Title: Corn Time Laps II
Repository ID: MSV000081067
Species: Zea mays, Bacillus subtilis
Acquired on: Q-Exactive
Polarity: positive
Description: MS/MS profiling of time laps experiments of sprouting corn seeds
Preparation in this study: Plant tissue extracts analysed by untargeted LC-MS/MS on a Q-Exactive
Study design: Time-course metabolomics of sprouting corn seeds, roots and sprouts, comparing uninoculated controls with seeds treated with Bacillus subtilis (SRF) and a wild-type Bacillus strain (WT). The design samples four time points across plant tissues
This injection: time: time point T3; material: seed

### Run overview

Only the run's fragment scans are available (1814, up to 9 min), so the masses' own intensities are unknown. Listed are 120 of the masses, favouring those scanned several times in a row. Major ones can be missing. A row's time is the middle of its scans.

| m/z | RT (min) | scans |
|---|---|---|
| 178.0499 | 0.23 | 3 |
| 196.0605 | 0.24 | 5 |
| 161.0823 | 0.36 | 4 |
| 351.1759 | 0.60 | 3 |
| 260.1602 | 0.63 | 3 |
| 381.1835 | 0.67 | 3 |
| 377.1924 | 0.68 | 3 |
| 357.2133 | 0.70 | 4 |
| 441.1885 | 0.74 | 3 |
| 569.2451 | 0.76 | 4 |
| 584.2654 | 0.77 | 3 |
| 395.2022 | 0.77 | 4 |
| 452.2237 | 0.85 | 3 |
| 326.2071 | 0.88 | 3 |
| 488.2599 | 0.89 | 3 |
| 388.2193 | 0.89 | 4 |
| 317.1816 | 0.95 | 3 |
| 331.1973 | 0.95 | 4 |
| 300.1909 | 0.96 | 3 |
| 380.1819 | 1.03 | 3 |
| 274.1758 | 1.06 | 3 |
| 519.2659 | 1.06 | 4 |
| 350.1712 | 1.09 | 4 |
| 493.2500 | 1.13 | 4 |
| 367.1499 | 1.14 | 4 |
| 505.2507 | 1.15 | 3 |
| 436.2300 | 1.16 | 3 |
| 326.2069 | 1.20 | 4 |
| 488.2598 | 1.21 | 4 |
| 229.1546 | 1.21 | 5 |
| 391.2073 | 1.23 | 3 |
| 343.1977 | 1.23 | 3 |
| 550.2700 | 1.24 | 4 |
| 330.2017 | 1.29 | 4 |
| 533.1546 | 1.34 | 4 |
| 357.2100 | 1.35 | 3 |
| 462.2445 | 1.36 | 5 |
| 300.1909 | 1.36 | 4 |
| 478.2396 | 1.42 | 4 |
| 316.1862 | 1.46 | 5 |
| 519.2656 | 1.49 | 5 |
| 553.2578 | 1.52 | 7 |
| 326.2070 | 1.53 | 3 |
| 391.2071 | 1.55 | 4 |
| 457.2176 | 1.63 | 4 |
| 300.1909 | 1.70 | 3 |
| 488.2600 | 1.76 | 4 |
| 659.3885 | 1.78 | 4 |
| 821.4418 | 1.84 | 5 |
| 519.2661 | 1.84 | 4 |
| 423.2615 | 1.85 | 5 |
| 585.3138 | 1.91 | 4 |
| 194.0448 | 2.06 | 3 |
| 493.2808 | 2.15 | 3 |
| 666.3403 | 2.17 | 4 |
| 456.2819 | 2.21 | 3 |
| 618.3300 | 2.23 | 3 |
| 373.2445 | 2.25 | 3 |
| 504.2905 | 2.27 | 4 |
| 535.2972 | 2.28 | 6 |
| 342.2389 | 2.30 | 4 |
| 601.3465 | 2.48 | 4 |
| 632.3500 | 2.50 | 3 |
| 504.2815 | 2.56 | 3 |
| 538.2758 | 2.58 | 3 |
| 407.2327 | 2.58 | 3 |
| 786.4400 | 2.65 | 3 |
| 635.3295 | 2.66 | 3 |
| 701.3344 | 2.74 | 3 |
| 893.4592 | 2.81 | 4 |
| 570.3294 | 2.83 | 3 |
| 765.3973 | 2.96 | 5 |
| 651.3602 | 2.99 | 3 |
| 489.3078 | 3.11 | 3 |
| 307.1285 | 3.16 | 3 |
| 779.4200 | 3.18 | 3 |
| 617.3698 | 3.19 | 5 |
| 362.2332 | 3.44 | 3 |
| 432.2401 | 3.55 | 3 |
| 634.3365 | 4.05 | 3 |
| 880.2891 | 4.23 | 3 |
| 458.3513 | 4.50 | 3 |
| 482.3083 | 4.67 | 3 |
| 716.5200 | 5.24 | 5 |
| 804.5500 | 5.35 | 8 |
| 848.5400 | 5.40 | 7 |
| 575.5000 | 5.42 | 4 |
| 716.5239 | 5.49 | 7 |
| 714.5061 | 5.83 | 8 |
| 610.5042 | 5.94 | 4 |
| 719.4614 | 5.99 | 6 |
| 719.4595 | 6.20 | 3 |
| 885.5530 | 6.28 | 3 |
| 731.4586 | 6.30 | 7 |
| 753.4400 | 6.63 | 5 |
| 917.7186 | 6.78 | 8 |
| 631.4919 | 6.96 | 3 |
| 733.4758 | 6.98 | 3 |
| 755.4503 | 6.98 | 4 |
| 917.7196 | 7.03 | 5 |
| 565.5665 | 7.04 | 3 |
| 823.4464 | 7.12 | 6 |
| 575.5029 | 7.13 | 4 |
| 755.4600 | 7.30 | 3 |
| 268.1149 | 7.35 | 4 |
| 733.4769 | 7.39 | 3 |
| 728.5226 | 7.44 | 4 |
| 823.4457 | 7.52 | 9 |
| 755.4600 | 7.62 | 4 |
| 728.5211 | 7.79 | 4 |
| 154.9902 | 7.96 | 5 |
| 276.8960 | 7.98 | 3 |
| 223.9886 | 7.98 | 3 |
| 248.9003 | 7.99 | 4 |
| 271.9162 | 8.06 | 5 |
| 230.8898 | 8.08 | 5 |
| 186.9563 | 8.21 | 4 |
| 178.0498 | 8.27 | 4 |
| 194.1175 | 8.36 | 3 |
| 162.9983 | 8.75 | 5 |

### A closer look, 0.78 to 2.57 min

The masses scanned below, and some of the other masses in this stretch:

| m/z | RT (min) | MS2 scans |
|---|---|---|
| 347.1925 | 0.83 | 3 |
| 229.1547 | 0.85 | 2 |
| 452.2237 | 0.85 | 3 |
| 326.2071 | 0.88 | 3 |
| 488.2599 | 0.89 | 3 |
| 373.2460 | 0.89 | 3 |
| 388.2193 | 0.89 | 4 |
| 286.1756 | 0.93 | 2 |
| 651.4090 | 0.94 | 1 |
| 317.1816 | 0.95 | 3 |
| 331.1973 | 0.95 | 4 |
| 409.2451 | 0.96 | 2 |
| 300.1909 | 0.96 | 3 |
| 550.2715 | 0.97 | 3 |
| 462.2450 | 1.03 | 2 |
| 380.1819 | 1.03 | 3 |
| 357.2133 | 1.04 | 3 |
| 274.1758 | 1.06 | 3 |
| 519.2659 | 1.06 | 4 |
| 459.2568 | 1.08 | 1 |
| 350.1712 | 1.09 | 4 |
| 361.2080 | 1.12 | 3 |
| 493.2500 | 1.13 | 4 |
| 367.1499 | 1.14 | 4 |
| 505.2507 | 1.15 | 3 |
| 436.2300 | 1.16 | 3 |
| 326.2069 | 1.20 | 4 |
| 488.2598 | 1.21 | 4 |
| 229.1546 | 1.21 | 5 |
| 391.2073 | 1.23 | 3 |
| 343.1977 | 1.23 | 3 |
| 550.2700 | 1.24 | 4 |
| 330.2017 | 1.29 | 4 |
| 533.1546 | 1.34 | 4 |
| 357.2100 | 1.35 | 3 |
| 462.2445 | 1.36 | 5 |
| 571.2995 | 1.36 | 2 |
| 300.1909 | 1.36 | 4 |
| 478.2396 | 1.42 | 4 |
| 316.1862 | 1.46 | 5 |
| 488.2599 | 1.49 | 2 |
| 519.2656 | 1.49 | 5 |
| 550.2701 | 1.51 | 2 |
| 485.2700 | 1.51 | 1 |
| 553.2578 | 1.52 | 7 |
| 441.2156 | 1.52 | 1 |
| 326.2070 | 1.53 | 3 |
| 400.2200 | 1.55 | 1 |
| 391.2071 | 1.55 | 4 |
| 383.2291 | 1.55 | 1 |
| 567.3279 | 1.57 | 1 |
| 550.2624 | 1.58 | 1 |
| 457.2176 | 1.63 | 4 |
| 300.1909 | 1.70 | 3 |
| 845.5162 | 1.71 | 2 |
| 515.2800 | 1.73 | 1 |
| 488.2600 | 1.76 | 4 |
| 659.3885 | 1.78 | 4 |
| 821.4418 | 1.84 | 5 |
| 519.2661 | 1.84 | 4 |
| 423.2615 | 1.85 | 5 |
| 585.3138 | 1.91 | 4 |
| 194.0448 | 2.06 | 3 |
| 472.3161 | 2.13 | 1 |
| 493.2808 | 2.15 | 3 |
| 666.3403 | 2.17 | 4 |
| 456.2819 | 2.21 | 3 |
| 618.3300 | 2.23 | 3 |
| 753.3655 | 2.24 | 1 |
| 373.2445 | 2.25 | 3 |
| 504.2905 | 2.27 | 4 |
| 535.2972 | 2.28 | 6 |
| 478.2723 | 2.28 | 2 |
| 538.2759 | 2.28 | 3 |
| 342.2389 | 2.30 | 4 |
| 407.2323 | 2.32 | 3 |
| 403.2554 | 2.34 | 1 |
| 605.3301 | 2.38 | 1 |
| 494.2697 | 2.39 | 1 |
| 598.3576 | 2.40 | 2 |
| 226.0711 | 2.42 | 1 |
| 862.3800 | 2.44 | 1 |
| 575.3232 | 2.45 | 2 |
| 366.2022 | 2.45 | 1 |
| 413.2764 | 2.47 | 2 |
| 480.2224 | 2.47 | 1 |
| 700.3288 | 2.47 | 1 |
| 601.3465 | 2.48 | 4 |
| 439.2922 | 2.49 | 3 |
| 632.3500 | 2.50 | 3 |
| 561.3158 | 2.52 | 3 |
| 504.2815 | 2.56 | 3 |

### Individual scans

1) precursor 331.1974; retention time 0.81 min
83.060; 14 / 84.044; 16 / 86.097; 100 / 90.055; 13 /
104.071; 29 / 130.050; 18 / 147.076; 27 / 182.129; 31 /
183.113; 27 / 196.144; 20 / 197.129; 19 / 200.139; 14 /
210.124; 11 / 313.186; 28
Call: Tentative composition C14H27N4O5+. This ion alone may not settle the call. Confidence 0.69.
Peak assignments: 83.060: C4H7N2+; 84.044: C4H6NO+; 86.097: C5H12N+; 90.055: C3H8NO2+; 104.071: C4H10NO2+; 130.050: C5H8NO3+; 147.076: C5H11N2O3+ (loss of C9H16N2O2); 182.129: C9H16N3O+ (loss of C5H11NO4); 183.113: C9H15N2O2+ (loss of C5H12N2O3); 196.144: C10H18N3O+ (loss of C4H9NO4); 197.129: C10H17N2O2+ (loss of C4H10N2O3); 200.139: C9H18N3O2+ (loss of C5H9NO3); 210.124: C10H16N3O2+ (loss of C4H11NO3); 313.186: C14H25N4O4+ (loss of H2O)

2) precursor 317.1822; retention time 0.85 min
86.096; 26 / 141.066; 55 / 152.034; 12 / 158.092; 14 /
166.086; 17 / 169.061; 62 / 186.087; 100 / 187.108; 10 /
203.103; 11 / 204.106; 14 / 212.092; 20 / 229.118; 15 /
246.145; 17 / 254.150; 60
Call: C13H25N4O5+; most likely C13H24N4O5 as [M+H]+. No structure assigned. Confidence 1.00. Class: Polypeptides.
Structure candidates for C13H24N4O5 [M+H]+, most likely first: Ala-Asn-Leu, CC(C)CC(NC(=O)C(CC(N)=O)NC(=O)C(C)N)C(=O)O, p=14%; Ala-Asn-Ile, CCC(C)C(NC(=O)C(CC(N)=O)NC(=O)C(C)N)C(=O)O, p=7%; other, p=79%
Peak assignments: 86.096: C5H12N+; 141.066: C6H9N2O2+ (loss of C7H16N2O3); 152.034: C7H6NO3+; 158.092: C6H12N3O2+ (loss of C7H13NO3); 166.086: C9H12NO2+ (loss of C4H13N3O3); 169.061: C7H9N2O3+ (loss of C6H16N2O2); 186.087: C7H12N3O3+ (loss of C6H13NO2); 187.108: C8H15N2O3+ (loss of C5H10N2O2); 203.103: C8H15N2O4+ (loss of C5H10N2O); 212.092: C10H14NO4+ (loss of C3H11N3O); 229.118: C10H17N2O4+ (loss of C3H8N2O); 246.145: C10H20N3O4+ (loss of C3H5NO); 254.150: C12H20N3O3+ (loss of CH5NO2)

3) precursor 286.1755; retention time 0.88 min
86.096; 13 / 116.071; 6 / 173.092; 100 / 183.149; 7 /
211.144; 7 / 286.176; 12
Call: C13H24N3O4+; most likely C13H23N3O4 as [M+H]+. No structure assigned. Confidence 0.99. Class: Carboxylic acids and derivatives.
Peak assignments: 86.096: C5H12N+; 116.071: C5H10NO2+ (loss of C8H14N2O2); 173.092: C7H13N2O3+ (loss of C6H11NO); 183.149: C10H19N2O+ (loss of C3H5NO3); 211.144: C11H19N2O2+ (loss of C2H5NO2); 286.176: C13H24N3O4+ precursor

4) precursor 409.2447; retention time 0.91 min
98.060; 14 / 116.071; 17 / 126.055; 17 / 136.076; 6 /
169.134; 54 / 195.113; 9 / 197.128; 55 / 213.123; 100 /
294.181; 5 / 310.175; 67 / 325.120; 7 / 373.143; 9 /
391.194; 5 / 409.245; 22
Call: C20H33N4O5+; most likely C20H32N4O5 as [M+H]+. No structure assigned. Confidence 0.99. Class: Polypeptides.
Structure candidates for C20H32N4O5 [M+H]+, most likely first: CC(C)C(N)C(=O)N1CCCC1C(=O)N1CCCC1C(=O)N1CCCC1C(=O)O (in silico), p=22%; other, p=78%
Peak assignments: 98.060: C5H8NO+; 116.071: C5H10NO2+; 126.055: C6H8NO2+; 136.076: C8H10NO+; 169.134: C9H17N2O+; 195.113: C10H15N2O2+; 197.128: C10H17N2O2+; 213.123: C10H17N2O3+ (loss of C10H16N2O2); 294.181: C15H24N3O3+ (loss of C5H9NO2); 310.175: C15H24N3O4+ (loss of C5H9NO); 409.245: C20H33N4O5+ precursor

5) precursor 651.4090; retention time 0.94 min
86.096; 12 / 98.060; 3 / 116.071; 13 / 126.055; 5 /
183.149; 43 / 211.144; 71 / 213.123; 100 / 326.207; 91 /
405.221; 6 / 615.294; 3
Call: The ion is C32H55N6O8+. Confidence 0.99. Class: Polypeptides.
Peak assignments: 86.096: C5H12N+; 116.071: C5H10NO2+; 126.055: C6H8NO2+; 183.149: C10H19N2O+; 211.144: C11H19N2O2+; 213.123: C10H17N2O3+; 326.207: C16H28N3O4+

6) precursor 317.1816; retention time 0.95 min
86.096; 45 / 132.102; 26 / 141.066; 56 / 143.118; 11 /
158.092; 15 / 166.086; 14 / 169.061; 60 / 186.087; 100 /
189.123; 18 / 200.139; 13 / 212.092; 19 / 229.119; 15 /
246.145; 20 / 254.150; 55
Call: C13H25N4O5+; most likely C13H24N4O5 as [M+H]+. No structure assigned. Confidence 0.99. Class: Polypeptides.
Structure candidates for C13H24N4O5 [M+H]+, most likely first: Ala-Asn-Leu, CC(C)CC(NC(=O)C(CC(N)=O)NC(=O)C(C)N)C(=O)O, p=14%; Ala-Asn-Ile, CCC(C)C(NC(=O)C(CC(N)=O)NC(=O)C(C)N)C(=O)O, p=7%; other, p=79%
Peak assignments: 86.096: C5H12N+; 132.102: C6H14NO2+ (loss of C7H11N3O3); 141.066: C6H9N2O2+ (loss of C7H16N2O3); 143.118: C7H15N2O+ (loss of C6H10N2O4); 158.092: C6H12N3O2+ (loss of C7H13NO3); 166.086: C9H12NO2+ (loss of C4H13N3O3); 169.061: C7H9N2O3+ (loss of C6H16N2O2); 186.087: C7H12N3O3+ (loss of C6H13NO2); 189.123: C8H17N2O3+ (loss of C5H8N2O2); 200.139: C9H18N3O2+ (loss of C4H7NO3); 212.092: C10H14NO4+ (loss of C3H11N3O); 229.119: C10H17N2O4+ (loss of C3H8N2O); 246.145: C10H20N3O4+ (loss of C3H5NO); 254.150: C12H20N3O3+ (loss of CH5NO2)

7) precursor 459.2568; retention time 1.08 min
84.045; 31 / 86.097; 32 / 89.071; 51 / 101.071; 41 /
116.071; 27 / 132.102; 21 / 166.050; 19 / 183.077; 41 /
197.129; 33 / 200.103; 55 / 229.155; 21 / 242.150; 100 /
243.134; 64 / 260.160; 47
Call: C19H35N6O7+; most likely C19H34N6O7 as [M+H]+. No structure assigned. Confidence 0.97. Class: Polypeptides.
Structure candidates for C19H34N6O7 [M+H]+, most likely first: CC(C)CC(NC(=O)C(CCC(N)=O)NC(=O)C(CCC(N)=O)NC(=O)C(C)N)C(=O)O (in silico), p=15%; CCC(C)C(NC(=O)C(CCC(N)=O)NC(=O)C(CCC(N)=O)NC(=O)C(C)N)C(=O)O (in silico), p=5%; other, p=80%
Peak assignments: 84.045: C4H6NO+; 86.097: C5H12N+; 89.071: C3H9N2O+; 101.071: C4H9N2O+; 116.071: C5H10NO2+; 132.102: C6H14NO2+; 166.050: C8H8NO3+; 183.077: C8H11N2O3+; 197.129: C10H17N2O2+; 200.103: C8H14N3O3+; 229.155: C11H21N2O3+; 242.150: C11H20N3O3+; 260.160: C11H22N3O4+ (loss of C8H13N3O3)

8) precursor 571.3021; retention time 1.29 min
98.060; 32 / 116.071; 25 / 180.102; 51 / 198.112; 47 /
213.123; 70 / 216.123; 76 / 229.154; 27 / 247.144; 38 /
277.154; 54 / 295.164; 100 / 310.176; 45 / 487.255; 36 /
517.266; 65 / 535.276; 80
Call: Small ions: 116.071 C5H10NO2+. Formula: undetermined. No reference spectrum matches.

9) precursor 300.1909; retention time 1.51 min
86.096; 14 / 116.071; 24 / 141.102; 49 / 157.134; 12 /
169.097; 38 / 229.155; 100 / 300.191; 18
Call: The ion is C14H26N3O4+. Confidence 1.00.
Peak assignments: 86.096: C5H12N+; 116.071: C5H10NO2+ (loss of C9H16N2O2); 141.102: C7H13N2O+ (loss of C7H13NO3); 157.134: C8H17N2O+ (loss of C6H9NO3); 169.097: C8H13N2O2+ (loss of C6H13NO2); 229.155: C11H21N2O3+ (loss of C3H5NO); 300.191: C14H26N3O4+ precursor

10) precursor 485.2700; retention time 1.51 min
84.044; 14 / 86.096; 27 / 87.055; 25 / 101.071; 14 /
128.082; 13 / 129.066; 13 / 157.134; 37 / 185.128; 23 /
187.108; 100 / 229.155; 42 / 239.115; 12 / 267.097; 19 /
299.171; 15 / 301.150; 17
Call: C21H37N6O7+; most likely C21H36N6O7 as [M+H]+. No structure assigned. Confidence 0.79.
Peak assignments: 84.044: C4H6NO+; 86.096: C5H12N+; 87.055: C3H7N2O+; 101.071: C4H9N2O+; 128.082: C5H10N3O+; 129.066: C5H9N2O2+; 157.134: C8H17N2O+; 185.128: C9H17N2O2+; 187.108: C8H15N2O3+; 229.155: C11H21N2O3+; 239.115: C10H15N4O3+; 267.097: C12H15N2O5+; 299.171: C13H23N4O4+ (loss of C8H14N2O3); 301.150: C12H21N4O5+ (loss of C9H16N2O2)

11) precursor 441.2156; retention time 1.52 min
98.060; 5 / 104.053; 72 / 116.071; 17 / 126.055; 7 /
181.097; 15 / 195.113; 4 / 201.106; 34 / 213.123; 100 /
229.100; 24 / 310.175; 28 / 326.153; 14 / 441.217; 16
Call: C20H33N4O5S+; most likely C20H32N4O5S as [M+H]+. No structure assigned. Confidence 1.00. Class: Polypeptides.
Structure candidates for C20H32N4O5S [M+H]+, most likely first: CSCCC(N)C(=O)N1CCCC1C(=O)N1CCCC1C(=O)N1CCCC1C(=O)O (in silico), p=22%; other, p=78%
Peak assignments: 98.060: C5H8NO+; 104.053: C4H10NS+; 116.071: C5H10NO2+; 126.055: C6H8NO2+; 181.097: C9H13N2O2+; 195.113: C10H15N2O2+; 201.106: C9H17N2OS+; 213.123: C10H17N2O3+; 310.175: C15H24N3O4+ (loss of C5H9NOS); 326.153: C15H24N3O3S+ (loss of C5H9NO2); 441.217: C20H33N4O5S+ precursor

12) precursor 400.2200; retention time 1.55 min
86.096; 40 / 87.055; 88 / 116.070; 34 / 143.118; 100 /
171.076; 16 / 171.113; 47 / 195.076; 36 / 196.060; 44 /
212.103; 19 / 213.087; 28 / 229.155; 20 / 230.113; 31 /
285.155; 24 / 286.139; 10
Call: C17H30N5O6+; most likely C17H29N5O6 as [M+H]+. No structure assigned. Confidence 0.97.
Structure candidates for C17H29N5O6 [M+H]+, most likely first: CC(C)CC(NC(=O)CN)C(=O)NC(CC(N)=O)C(=O)N1CCCC1C(=O)O (in silico), p=13%; CCC(C)C(NC(=O)CN)C(=O)NC(CC(N)=O)C(=O)N1CCCC1C(=O)O (in silico), p=3%; other, p=84%
Peak assignments: 86.096: C5H12N+; 87.055: C3H7N2O+; 116.070: C5H10NO2+; 143.118: C7H15N2O+; 171.076: C7H11N2O3+; 171.113: C8H15N2O2+; 195.076: C9H11N2O3+; 196.060: C9H10NO4+; 212.103: C9H14N3O3+ (loss of C8H16N2O3); 213.087: C9H13N2O4+ (loss of C8H17N3O2); 229.155: C11H21N2O3+ (loss of C6H9N3O3); 230.113: C9H16N3O4+ (loss of C8H14N2O2); 285.155: C12H21N4O4+ (loss of C5H9NO2); 286.139: C12H20N3O5+ (loss of C5H10N2O)

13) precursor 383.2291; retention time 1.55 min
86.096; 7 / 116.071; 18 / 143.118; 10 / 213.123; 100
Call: C18H31N4O5+; most likely C18H30N4O5 as [M+H]+. No structure assigned. Confidence 1.00. Class: Polypeptides.
Structure candidates for C18H30N4O5 [M+H]+, most likely first: CCC(C)C(NC(=O)CN)C(=O)N1CCCC1C(=O)N1CCCC1C(=O)O (in silico), p=9%; CC(C)CC(NC(=O)CN)C(=O)N1CCCC1C(=O)N1CCCC1C(=O)O (in silico), p=8%; Ala-Val-Pro-Pro, CC(N)C(=O)NC(C(=O)N1CCCC1C(=O)N1CCCC1C(=O)O)C(C)C, p=3%; other, p=80%
Peak assignments: 86.096: C5H12N+; 116.071: C5H10NO2+; 143.118: C7H15N2O+; 213.123: C10H17N2O3+ (loss of C8H14N2O2)

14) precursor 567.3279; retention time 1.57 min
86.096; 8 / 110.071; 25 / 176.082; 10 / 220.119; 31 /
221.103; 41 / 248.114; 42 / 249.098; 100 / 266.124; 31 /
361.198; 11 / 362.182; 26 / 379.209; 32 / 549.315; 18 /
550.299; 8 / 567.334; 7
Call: Small ions: 86.096 C5H12N+. Formula: undetermined. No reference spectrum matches.

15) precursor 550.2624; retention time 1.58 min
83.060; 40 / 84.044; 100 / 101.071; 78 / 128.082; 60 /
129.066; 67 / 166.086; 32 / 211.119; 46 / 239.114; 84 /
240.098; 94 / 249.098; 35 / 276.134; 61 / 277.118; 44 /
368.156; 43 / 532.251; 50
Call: C24H36N7O8+; most likely C24H35N7O8 as [M+H]+. No structure assigned. Confidence 0.98. Class: Polypeptides.
Structure candidates for C24H35N7O8 [M+H]+, most likely first: NC(=O)CCC(N)C(=O)NC(CCC(N)=O)C(=O)NC(CCC(N)=O)C(=O)NC(Cc1ccccc1)C(=O)O (in silico), p=17%; CC(NC(=O)CN)C(=O)NC(CCC(N)=O)C(=O)NC(CCC(N)=O)C(=O)NC(Cc1ccccc1)C(=O)O (in silico), p=3%; other, p=80%
Peak assignments: 83.060: C4H7N2+; 84.044: C4H6NO+; 101.071: C4H9N2O+; 128.082: C5H10N3O+; 129.066: C5H9N2O2+; 166.086: C9H12NO2+; 276.134: C14H18N3O3+; 277.118: C14H17N2O4+; 368.156: C15H22N5O6+ (loss of C9H14N2O2); 532.251: C24H34N7O7+ (loss of H2O)

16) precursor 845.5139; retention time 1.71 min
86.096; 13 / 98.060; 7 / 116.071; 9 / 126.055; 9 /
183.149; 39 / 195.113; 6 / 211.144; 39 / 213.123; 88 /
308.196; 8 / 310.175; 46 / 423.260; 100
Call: The ion is C42H69N8O10+. Confidence 0.98. Class: Polypeptides.
Peak assignments: 86.096: C5H12N+; 98.060: C5H8NO+; 116.071: C5H10NO2+; 126.055: C6H8NO2+; 183.149: C10H19N2O+; 195.113: C10H15N2O2+; 211.144: C11H19N2O2+; 213.123: C10H17N2O3+; 308.196: C16H26N3O3+; 310.175: C15H24N3O4+

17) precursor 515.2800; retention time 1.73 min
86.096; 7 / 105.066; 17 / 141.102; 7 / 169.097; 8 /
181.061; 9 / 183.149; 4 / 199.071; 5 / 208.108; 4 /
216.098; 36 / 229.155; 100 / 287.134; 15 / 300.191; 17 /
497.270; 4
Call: C22H39N6O8+; most likely C22H38N6O8 as [M+H]+. No structure assigned. Confidence 0.98. Class: Polypeptides.
Peak assignments: 86.096: C5H12N+; 105.066: C3H9N2O2+; 141.102: C7H13N2O+; 169.097: C8H13N2O2+; 181.061: C8H9N2O3+; 199.071: C8H11N2O4+; 216.098: C8H14N3O4+; 229.155: C11H21N2O3+; 287.134: C11H19N4O5+; 300.191: C14H26N3O4+

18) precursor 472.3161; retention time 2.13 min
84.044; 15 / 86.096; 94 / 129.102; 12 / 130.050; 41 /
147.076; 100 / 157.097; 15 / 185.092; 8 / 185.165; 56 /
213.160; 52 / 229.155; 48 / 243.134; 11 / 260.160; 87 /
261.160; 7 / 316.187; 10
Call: C22H42N5O6+; most likely C22H41N5O6 as [M+H]+. No structure assigned. Confidence 0.96.
Peak assignments: 84.044: C4H6NO+; 86.096: C5H12N+; 129.102: C6H13N2O+; 130.050: C5H8NO3+; 147.076: C5H11N2O3+; 157.097: C7H13N2O2+; 185.092: C8H13N2O3+; 185.165: C10H21N2O+; 213.160: C11H21N2O2+; 229.155: C11H21N2O3+; 243.134: C11H19N2O4+; 260.160: C11H22N3O4+; 316.187: C14H26N3O5+ (loss of C8H16N2O)

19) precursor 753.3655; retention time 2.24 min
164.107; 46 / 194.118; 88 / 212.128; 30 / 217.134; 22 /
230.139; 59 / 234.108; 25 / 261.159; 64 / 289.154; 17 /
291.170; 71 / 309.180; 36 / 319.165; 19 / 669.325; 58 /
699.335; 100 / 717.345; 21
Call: The ion is best explained as C33H57N2O17+.
Peak assignments: 164.107: C10H14NO+; 194.118: C11H16NO2+; 212.128: C11H18NO3+; 217.134: C13H17N2O+; 230.139: C11H20NO4+; 261.159: C15H21N2O2+; 289.154: C16H21N2O3+; 291.170: C16H23N2O3+; 309.180: C16H25N2O4+; 319.165: C17H23N2O4+; 669.325: C32H49N2O13+; 699.335: C33H51N2O14+ (loss of 3 H2O); 717.345: C33H53N2O15+ (loss of 2 H2O)

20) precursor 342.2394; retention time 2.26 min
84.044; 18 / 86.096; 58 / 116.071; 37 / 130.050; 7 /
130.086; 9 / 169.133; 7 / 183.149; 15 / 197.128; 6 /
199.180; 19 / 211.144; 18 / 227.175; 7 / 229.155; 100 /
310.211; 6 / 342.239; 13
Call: The ion is C17H32N3O4+. Confidence 1.00. Class: Carboxylic acids and derivatives. Possibly formed in the source.
Peak assignments: 84.044: C4H6NO+; 86.096: C5H12N+; 116.071: C5H10NO2+; 130.050: C5H8NO3+; 130.086: C6H12NO2+; 169.133: C9H17N2O+ (loss of C8H15NO3); 183.149: C10H19N2O+ (loss of C7H13NO3); 197.128: C10H17N2O2+ (loss of C7H15NO2); 199.180: C11H23N2O+ (loss of C6H9NO3); 211.144: C11H19N2O2+ (loss of C6H13NO2); 227.175: C12H23N2O2+ (loss of C5H9NO2); 229.155: C11H21N2O3+ (loss of C6H11NO); 310.211: C16H28N3O3+ (loss of CH4O); 342.239: C17H32N3O4+ precursor

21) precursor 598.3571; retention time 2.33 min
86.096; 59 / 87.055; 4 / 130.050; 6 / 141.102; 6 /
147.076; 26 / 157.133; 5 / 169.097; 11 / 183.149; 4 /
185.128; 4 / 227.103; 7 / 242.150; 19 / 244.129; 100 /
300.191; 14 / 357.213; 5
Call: C27H48N7O8+; most likely C27H47N7O8 as [M+H]+. No structure assigned. Confidence 0.92. Class: Polypeptides.
Peak assignments: 86.096: C5H12N+; 130.050: C5H8NO3+; 141.102: C7H13N2O+; 147.076: C5H11N2O3+; 157.133: C8H17N2O+; 169.097: C8H13N2O2+; 242.150: C11H20N3O3+; 300.191: C14H26N3O4+; 357.213: C16H29N4O5+

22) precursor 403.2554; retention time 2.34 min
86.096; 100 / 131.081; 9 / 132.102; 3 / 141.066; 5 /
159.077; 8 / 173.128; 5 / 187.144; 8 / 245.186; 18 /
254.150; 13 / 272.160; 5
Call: C18H35N4O6+; most likely C18H34N4O6 as [M+H]+. No structure assigned. Confidence 0.98. Class: Polypeptides.
Peak assignments: 86.096: C5H12N+; 131.081: C5H11N2O2+; 141.066: C6H9N2O2+; 159.077: C6H11N2O3+; 173.128: C8H17N2O2+; 187.144: C9H19N2O2+; 245.186: C12H25N2O3+ (loss of C6H10N2O3); 254.150: C12H20N3O3+ (loss of C6H15NO3); 272.160: C12H22N3O4+ (loss of C6H13NO2)

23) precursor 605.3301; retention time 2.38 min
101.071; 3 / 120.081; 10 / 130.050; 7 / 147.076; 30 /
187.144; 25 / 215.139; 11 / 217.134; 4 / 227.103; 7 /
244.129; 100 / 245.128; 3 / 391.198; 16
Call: C29H45N6O8+; most likely C29H44N6O8 as [M+H]+. No structure assigned. Confidence 0.97. Class: Polypeptides.
Peak assignments: 120.081: C8H10N+; 130.050: C5H8NO3+; 147.076: C5H11N2O3+; 187.144: C9H19N2O2+; 215.139: C10H19N2O3+; 244.129: C10H18N3O4+; 391.198: C19H27N4O5+

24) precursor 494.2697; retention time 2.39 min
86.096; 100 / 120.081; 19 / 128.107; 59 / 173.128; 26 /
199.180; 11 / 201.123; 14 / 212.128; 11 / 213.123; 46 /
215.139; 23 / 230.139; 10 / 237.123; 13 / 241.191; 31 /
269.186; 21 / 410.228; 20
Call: C21H40N3O10+; most likely C21H39N3O10 as [M+H]+. No structure assigned. A better scan would help confirm this. Confidence 0.77.
Peak assignments: 86.096: C5H12N+; 120.081: C8H10N+; 128.107: C7H14NO+; 173.128: C8H17N2O2+; 199.180: C11H23N2O+; 201.123: C9H17N2O3+; 212.128: C11H18NO3+; 213.123: C10H17N2O3+; 215.139: C10H19N2O3+; 230.139: C11H20NO4+; 237.123: C12H17N2O3+; 241.191: C13H25N2O2+; 269.186: C14H25N2O3+; 410.228: C20H32N3O6+

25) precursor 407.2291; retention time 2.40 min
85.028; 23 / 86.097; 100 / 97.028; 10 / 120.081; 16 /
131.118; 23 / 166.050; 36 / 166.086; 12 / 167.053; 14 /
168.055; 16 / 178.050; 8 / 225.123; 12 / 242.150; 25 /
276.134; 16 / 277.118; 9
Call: Tentatively Leu-Gln-Phe, CC(C)CC(N)C(=O)NC(CCC(N)=O)C(=O)NC(Cc1ccccc1)C(=O)O or a related isomer (C20H30N4O5, [M+H]+). Confidence 0.51.
Structure candidates for C20H30N4O5 [M+H]+, most likely first: Leu-Gln-Phe, CC(C)CC(N)C(=O)NC(CCC(N)=O)C(=O)NC(Cc1ccccc1)C(=O)O, p=38%; Ile-Gln-Phe, CCC(C)C(N)C(=O)NC(CCC(N)=O)C(=O)NC(Cc1ccccc1)C(=O)O, p=4%; other, p=58%
Peak assignments: 85.028: C4H5O2+; 86.097: C5H12N+; 97.028: C5H5O2+; 120.081: C8H10N+; 131.118: C6H15N2O+; 166.050: C8H8NO3+; 166.086: C9H12NO2+; 168.055: C10H6N3+; 178.050: C9H8NO3+; 225.123: C11H17N2O3+ (loss of C9H14N2O2); 242.150: C11H20N3O3+ (loss of C9H11NO2); 276.134: C14H18N3O3+ (loss of C6H13NO2); 277.118: C14H17N2O4+ (loss of C6H14N2O)

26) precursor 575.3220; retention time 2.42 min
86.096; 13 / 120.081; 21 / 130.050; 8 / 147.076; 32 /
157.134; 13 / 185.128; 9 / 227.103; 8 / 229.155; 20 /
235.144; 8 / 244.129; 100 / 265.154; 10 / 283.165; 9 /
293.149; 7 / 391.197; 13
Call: Small ions: 147.076 C5H11N2O3+, 130.050 C5H8NO3+, 120.081 C8H10N+, 86.096 C5H12N+. Commonly read as 120.081 (phenylalanine immonium), though other structures fit. Formula: undetermined. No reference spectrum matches.

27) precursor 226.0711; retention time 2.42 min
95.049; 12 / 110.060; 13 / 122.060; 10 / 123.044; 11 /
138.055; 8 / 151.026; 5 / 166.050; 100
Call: Tentatively HDMBOA, COc1ccc2c(c1)OC(O)C(=O)N2OC (C10H11NO5, [M+H]+). Confidence 0.66.
Structure candidates for C10H11NO5 [M+H]+, most likely first: HDMBOA, COc1ccc2c(c1)OC(O)C(=O)N2OC, p=66%; 4-hydroxy-2,7-dimethoxy-1,4-benzoxazin-3-one, COc1ccc2c(c1)OC(OC)C(=O)N2O, p=4%; COC(=O)C(=O)Nc1cc(OC)ccc1O (in silico), p=3%; other, p=27%
Peak assignments: 95.049: C6H7O+ (loss of C4H5NO4); 110.060: C6H8NO+ (loss of C4H4O4); 122.060: C7H8NO+ (loss of C3H4O4); 123.044: C7H7O2+ (loss of C3H5NO3); 138.055: C7H8NO2+ (loss of C3H4O3); 166.050: C8H8NO3+ (loss of C2H4O2)

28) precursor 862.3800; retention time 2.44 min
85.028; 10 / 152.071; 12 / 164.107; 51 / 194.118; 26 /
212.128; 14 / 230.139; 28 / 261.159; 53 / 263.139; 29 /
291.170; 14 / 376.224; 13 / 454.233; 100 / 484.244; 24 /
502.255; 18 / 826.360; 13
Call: Precursor loses 2 H2O to 826.360. Small ions: 85.028 C4H5O2+. Formula: undetermined. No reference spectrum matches.

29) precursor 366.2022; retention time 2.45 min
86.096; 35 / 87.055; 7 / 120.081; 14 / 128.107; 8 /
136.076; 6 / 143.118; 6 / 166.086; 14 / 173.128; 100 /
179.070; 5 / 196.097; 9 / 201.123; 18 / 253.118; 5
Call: Tentatively Ser-Leu-Phe, CC(C)CC(NC(=O)C(N)CO)C(=O)NC(Cc1ccccc1)C(=O)O or a related isomer (C18H27N3O5, [M+H]+). Confidence 0.53. Class: Polypeptides.
Structure candidates for C18H27N3O5 [M+H]+, most likely first: Ser-Leu-Phe, CC(C)CC(NC(=O)C(N)CO)C(=O)NC(Cc1ccccc1)C(=O)O, p=26%; Ser-Ile-Phe, CCC(C)C(NC(=O)C(N)CO)C(=O)NC(Cc1ccccc1)C(=O)O, p=7%; other, p=67%
Peak assignments: 86.096: C5H12N+; 87.055: C3H7N2O+; 120.081: C8H10N+; 128.107: C7H14NO+; 136.076: C8H10NO+; 143.118: C7H15N2O+; 166.086: C9H12NO2+; 173.128: C8H17N2O2+ (loss of C10H11NO3); 179.070: C10H11O3+ (loss of C8H17N3O2); 196.097: C10H14NO3+ (loss of C8H14N2O2); 201.123: C9H17N2O3+ (loss of C9H11NO2); 253.118: C12H17N2O4+ (loss of C6H11NO)

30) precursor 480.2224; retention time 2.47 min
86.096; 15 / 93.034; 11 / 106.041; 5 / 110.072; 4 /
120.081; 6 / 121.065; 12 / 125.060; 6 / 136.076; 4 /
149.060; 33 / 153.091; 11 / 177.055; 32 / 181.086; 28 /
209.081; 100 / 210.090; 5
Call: C24H34NO9+; most likely C24H30O9 as [M+NH4]+. No structure assigned. Confidence 0.81.
Peak assignments: 93.034: C6H5O+; 121.065: C8H9O+; 125.060: C7H9O2+; 149.060: C9H9O2+; 153.091: C9H13O2+; 177.055: C10H9O3+; 181.086: C10H13O3+; 209.081: C11H13O4+; 210.090: C14H12NO+

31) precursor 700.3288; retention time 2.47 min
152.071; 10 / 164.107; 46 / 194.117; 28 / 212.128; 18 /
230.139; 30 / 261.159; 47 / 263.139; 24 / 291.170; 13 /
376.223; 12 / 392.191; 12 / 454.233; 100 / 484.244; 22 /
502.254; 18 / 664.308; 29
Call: Precursor loses 2 H2O to 664.308, C12H20O10 to 376.223. Formula: undetermined. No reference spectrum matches.

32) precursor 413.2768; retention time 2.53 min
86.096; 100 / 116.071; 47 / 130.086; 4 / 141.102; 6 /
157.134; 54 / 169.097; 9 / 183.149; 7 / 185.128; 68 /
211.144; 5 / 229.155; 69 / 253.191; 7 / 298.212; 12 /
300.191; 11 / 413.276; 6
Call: Tentatively CCC(C)C(N)C(=O)NC(CC(C)C)C(=O)NC(C)C(=O)N1CCCC1C(=O)O or a related isomer (C20H36N4O5, [M+H]+). Confidence 0.52. Class: Polypeptides.
Peak assignments: 86.096: C5H12N+; 116.071: C5H10NO2+; 141.102: C7H13N2O+; 157.134: C8H17N2O+; 169.097: C8H13N2O2+; 183.149: C10H19N2O+; 185.128: C9H17N2O2+; 211.144: C11H19N2O2+; 229.155: C11H21N2O3+ (loss of C9H16N2O2); 253.191: C14H25N2O2+ (loss of C6H12N2O3); 298.212: C15H28N3O3+ (loss of C5H9NO2); 300.191: C14H26N3O4+ (loss of C6H11NO); 413.276: C20H37N4O5+ precursor

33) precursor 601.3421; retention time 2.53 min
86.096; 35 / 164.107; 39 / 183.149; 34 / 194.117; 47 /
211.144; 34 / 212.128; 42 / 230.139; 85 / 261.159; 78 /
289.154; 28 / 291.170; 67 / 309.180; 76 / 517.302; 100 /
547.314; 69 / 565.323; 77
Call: C28H49N4O10+; most likely C28H48N4O10 as [M+H]+. No structure assigned. Confidence 0.72.
Peak assignments: 86.096: C5H12N+; 164.107: C10H14NO+; 183.149: C10H19N2O+; 194.117: C11H16NO2+; 211.144: C11H19N2O2+; 212.128: C11H18NO3+; 230.139: C11H20NO4+; 261.159: C15H21N2O2+; 289.154: C16H21N2O3+; 291.170: C16H23N2O3+; 309.180: C16H25N2O4+; 547.314: C28H43N4O7+ (loss of 3 H2O); 565.323: C28H45N4O8+ (loss of 2 H2O)

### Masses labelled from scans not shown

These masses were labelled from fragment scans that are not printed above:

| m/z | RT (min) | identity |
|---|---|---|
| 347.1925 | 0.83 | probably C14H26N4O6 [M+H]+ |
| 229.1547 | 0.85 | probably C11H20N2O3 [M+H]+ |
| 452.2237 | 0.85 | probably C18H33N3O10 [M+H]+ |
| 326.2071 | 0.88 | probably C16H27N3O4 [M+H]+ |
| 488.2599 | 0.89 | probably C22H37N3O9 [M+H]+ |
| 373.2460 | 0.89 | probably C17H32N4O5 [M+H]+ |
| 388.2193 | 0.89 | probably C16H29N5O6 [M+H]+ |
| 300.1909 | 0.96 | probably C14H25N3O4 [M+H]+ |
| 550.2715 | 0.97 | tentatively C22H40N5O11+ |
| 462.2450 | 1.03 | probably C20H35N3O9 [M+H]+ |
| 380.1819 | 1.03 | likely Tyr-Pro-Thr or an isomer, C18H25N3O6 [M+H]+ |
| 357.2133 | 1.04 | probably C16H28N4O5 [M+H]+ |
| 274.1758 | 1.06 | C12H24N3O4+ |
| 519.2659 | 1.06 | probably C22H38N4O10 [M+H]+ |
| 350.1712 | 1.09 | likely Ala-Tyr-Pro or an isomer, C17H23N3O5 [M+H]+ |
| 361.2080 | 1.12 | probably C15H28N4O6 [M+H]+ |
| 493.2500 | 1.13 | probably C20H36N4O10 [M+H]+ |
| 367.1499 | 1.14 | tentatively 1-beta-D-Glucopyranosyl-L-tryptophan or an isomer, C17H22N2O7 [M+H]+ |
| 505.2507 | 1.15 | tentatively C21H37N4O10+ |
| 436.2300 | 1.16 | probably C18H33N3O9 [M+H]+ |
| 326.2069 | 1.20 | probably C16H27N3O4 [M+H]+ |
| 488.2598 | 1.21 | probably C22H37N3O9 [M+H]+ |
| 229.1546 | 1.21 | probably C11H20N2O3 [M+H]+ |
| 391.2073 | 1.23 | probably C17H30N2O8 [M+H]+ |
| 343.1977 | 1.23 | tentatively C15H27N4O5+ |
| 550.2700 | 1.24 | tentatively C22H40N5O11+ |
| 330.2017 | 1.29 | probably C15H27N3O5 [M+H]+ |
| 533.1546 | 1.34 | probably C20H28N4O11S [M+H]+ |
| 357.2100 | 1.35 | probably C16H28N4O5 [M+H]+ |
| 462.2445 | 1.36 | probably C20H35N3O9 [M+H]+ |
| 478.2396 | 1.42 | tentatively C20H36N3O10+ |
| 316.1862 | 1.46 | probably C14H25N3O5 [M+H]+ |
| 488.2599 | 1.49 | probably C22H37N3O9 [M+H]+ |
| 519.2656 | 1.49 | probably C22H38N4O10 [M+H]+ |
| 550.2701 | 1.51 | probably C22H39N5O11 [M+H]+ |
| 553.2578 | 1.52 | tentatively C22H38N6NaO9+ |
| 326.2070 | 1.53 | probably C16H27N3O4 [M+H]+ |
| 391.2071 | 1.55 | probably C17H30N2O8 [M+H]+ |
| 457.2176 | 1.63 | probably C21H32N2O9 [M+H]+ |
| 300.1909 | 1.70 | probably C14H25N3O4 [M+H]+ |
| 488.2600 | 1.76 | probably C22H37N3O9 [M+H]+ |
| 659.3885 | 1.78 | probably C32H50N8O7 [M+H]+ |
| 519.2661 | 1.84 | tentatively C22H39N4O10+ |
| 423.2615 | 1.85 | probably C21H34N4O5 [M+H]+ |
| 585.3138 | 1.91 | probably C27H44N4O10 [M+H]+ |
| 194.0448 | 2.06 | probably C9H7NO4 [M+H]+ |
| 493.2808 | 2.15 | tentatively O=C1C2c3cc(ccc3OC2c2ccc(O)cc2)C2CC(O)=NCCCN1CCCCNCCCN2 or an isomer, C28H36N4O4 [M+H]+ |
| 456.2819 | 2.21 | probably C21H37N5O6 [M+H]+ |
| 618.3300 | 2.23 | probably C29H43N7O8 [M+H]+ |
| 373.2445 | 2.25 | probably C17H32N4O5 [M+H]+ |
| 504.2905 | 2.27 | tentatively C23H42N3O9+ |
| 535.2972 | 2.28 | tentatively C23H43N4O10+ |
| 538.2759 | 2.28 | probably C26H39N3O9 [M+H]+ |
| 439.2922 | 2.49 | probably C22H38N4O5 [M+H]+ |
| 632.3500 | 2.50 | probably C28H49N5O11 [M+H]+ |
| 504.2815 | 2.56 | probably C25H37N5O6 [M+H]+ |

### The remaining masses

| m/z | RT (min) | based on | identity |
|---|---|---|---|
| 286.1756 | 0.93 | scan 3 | probably C13H23N3O4 [M+H]+ |
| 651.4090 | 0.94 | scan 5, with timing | probably [2M+H]+ of the molecule that gives 326.2071 (C16H27N3O4) |
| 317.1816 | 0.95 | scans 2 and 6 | probably C13H24N4O5 [M+H]+ |
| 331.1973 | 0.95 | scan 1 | tentatively C14H27N4O5+ |
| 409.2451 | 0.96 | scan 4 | probably C20H32N4O5 [M+H]+ |
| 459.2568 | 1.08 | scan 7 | probably C19H34N6O7 [M+H]+ |
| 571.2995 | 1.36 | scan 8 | unknown |
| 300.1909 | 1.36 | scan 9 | C14H26N3O4+ |
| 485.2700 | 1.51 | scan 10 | probably C21H36N6O7 [M+H]+ |
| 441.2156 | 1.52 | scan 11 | probably C20H32N4O5S [M+H]+ |
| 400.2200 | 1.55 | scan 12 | probably C17H29N5O6 [M+H]+ |
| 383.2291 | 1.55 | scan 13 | probably C18H30N4O5 [M+H]+ |
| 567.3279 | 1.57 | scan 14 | unknown |
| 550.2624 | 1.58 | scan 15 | probably C24H35N7O8 [M+H]+ |
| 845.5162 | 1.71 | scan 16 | C42H69N8O10+ |
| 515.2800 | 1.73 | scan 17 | probably C22H38N6O8 [M+H]+ |
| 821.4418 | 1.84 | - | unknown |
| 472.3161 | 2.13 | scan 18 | probably C22H41N5O6 [M+H]+ |
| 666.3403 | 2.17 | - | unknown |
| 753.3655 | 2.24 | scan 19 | C33H57N2O17+ |
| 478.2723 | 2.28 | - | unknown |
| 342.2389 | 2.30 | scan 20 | C17H32N3O4+ |
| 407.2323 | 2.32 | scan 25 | tentatively Leu-Gln-Phe or an isomer, C20H30N4O5 [M+H]+ |
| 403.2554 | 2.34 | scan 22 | probably C18H34N4O6 [M+H]+ |
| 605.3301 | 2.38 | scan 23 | probably C29H44N6O8 [M+H]+ |
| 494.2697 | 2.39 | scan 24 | probably C21H39N3O10 [M+H]+ |
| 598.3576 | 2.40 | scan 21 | probably C27H47N7O8 [M+H]+ |
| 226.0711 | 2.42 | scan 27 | tentatively HDMBOA, C10H11NO5 [M+H]+ |
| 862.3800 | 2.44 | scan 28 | unknown |
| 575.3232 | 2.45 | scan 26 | unknown |
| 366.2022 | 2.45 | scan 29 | tentatively Ser-Leu-Phe or an isomer, C18H27N3O5 [M+H]+ |
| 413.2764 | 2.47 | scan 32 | tentatively CCC(C)C(N)C(=O)NC(CC(C)C)C(=O)NC(C)C(=O)N1CCCC1C(=O)O or an isomer, C20H36N4O5 [M+H]+ |
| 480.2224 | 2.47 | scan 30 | probably C24H30O9 [M+NH4]+ |
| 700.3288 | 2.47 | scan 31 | unknown |
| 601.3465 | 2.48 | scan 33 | probably C28H48N4O10 [M+H]+ |
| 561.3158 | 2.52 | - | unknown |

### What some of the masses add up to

- At 0.88 min, 2 masses probably come from one molecule, C16H27N3O4: 326.2071 [M+H]+ and 651.4090 [2M+H]+.